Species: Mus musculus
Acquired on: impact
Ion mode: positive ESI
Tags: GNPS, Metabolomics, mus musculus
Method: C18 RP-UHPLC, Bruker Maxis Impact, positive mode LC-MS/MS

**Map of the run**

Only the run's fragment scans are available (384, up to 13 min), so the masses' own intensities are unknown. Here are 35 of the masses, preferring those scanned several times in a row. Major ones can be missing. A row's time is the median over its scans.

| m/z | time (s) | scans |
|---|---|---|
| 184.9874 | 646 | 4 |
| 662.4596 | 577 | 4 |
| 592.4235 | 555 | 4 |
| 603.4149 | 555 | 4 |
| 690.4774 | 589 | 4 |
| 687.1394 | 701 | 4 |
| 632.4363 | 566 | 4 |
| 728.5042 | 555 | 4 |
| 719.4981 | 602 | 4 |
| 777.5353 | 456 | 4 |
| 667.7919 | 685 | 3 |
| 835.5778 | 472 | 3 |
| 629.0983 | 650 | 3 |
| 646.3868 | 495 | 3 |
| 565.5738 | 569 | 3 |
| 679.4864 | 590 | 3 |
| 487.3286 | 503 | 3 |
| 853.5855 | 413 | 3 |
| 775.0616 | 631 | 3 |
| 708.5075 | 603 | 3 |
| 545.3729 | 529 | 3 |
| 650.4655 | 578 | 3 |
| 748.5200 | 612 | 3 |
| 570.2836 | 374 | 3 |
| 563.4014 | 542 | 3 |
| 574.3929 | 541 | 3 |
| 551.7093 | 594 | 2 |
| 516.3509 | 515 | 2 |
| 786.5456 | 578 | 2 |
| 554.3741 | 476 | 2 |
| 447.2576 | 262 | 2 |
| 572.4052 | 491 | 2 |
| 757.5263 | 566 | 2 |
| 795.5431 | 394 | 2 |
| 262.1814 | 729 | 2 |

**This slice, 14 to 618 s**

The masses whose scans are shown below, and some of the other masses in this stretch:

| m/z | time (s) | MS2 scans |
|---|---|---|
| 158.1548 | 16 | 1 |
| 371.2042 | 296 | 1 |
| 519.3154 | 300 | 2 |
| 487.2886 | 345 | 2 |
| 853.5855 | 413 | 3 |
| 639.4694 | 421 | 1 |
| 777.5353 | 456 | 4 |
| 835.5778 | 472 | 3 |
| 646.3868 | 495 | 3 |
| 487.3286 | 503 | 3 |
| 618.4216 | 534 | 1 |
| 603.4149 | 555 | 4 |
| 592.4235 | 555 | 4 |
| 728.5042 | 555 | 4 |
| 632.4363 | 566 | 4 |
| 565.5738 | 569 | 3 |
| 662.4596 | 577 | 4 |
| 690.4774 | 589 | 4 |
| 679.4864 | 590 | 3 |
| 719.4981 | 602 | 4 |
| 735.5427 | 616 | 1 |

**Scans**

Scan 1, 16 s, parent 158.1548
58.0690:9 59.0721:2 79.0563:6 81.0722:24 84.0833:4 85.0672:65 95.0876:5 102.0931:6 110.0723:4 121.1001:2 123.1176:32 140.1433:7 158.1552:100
Precursor loses H2O to 140.1433, H2O + NH3 to 123.1176. Low-mass fragments fit 140.1433 C9H18N+. Formula: undetermined. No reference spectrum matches.

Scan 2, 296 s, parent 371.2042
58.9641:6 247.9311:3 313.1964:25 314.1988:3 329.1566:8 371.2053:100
Precursor loses C3H6 to 329.1566. Tentative formulas, best first: C17H32NaO7+ 0.10. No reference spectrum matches.

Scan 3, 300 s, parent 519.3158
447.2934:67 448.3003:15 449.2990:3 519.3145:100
Ion C24H48NaO10+, likely [M+Na]+ of C24H48O10; structure open. A better scan would help confirm this. Confidence 0.77.
Structure candidates for C24H48O10 [M+Na]+, most likely first:
- CC(O)COC(C)COC(C)COC(C)COC(C)COC(C)COC(C)COCCC(=O)O: 0.16
- CC(O)COC(C)COC(C)COC(C)COC(C)COC(C)COC(C)COC(C)C(=O)O (in silico): 0.03
- other: 0.81

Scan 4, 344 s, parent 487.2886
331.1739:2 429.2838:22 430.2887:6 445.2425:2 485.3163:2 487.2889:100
Tentative formulas, best first: C25H43O9+ 0.24. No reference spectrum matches.

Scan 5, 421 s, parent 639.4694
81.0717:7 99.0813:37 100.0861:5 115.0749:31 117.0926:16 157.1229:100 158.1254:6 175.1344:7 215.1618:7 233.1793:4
Tentative composition C33H67O11+. Confidence 0.85. Class: Organooxygen compounds.
Fragment ions:
- 157.1229 C9H17O2+
- 115.0749 C6H11O2+
- 99.0813 C6H11O+

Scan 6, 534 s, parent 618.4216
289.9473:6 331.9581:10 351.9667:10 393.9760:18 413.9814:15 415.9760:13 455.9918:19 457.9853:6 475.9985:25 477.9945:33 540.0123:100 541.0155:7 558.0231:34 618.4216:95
Tentative composition C32H60NO10+. A better scan would help confirm this. Some main peaks are unassigned, so the spectrum may be mixed.

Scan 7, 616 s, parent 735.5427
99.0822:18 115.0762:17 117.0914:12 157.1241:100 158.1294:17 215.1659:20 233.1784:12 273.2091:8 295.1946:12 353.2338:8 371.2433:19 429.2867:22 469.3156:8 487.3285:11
Low-mass fragments fit 117.0914 C6H13O2+, 115.0762 C6H11O2+. Formula: undetermined. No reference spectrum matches.

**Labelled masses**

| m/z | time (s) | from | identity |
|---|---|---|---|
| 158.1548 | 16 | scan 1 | unlabelled |
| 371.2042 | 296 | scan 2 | unlabelled |
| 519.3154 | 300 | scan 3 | probably C24H48O10 [M+Na]+ |
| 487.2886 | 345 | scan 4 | unlabelled |
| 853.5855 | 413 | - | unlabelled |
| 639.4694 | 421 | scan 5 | tentatively C33H67O11+ |
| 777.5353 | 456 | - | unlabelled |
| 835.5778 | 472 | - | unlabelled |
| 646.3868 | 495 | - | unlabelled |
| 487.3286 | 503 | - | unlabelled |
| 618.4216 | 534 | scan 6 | tentatively C32H60NO10+ (the spectrum may be mixed) |
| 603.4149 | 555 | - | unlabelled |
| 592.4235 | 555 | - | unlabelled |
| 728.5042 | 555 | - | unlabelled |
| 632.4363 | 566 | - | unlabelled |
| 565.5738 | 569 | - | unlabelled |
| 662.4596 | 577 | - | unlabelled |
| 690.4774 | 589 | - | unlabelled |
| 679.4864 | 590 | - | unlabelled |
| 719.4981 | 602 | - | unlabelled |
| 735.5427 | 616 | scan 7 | unlabelled |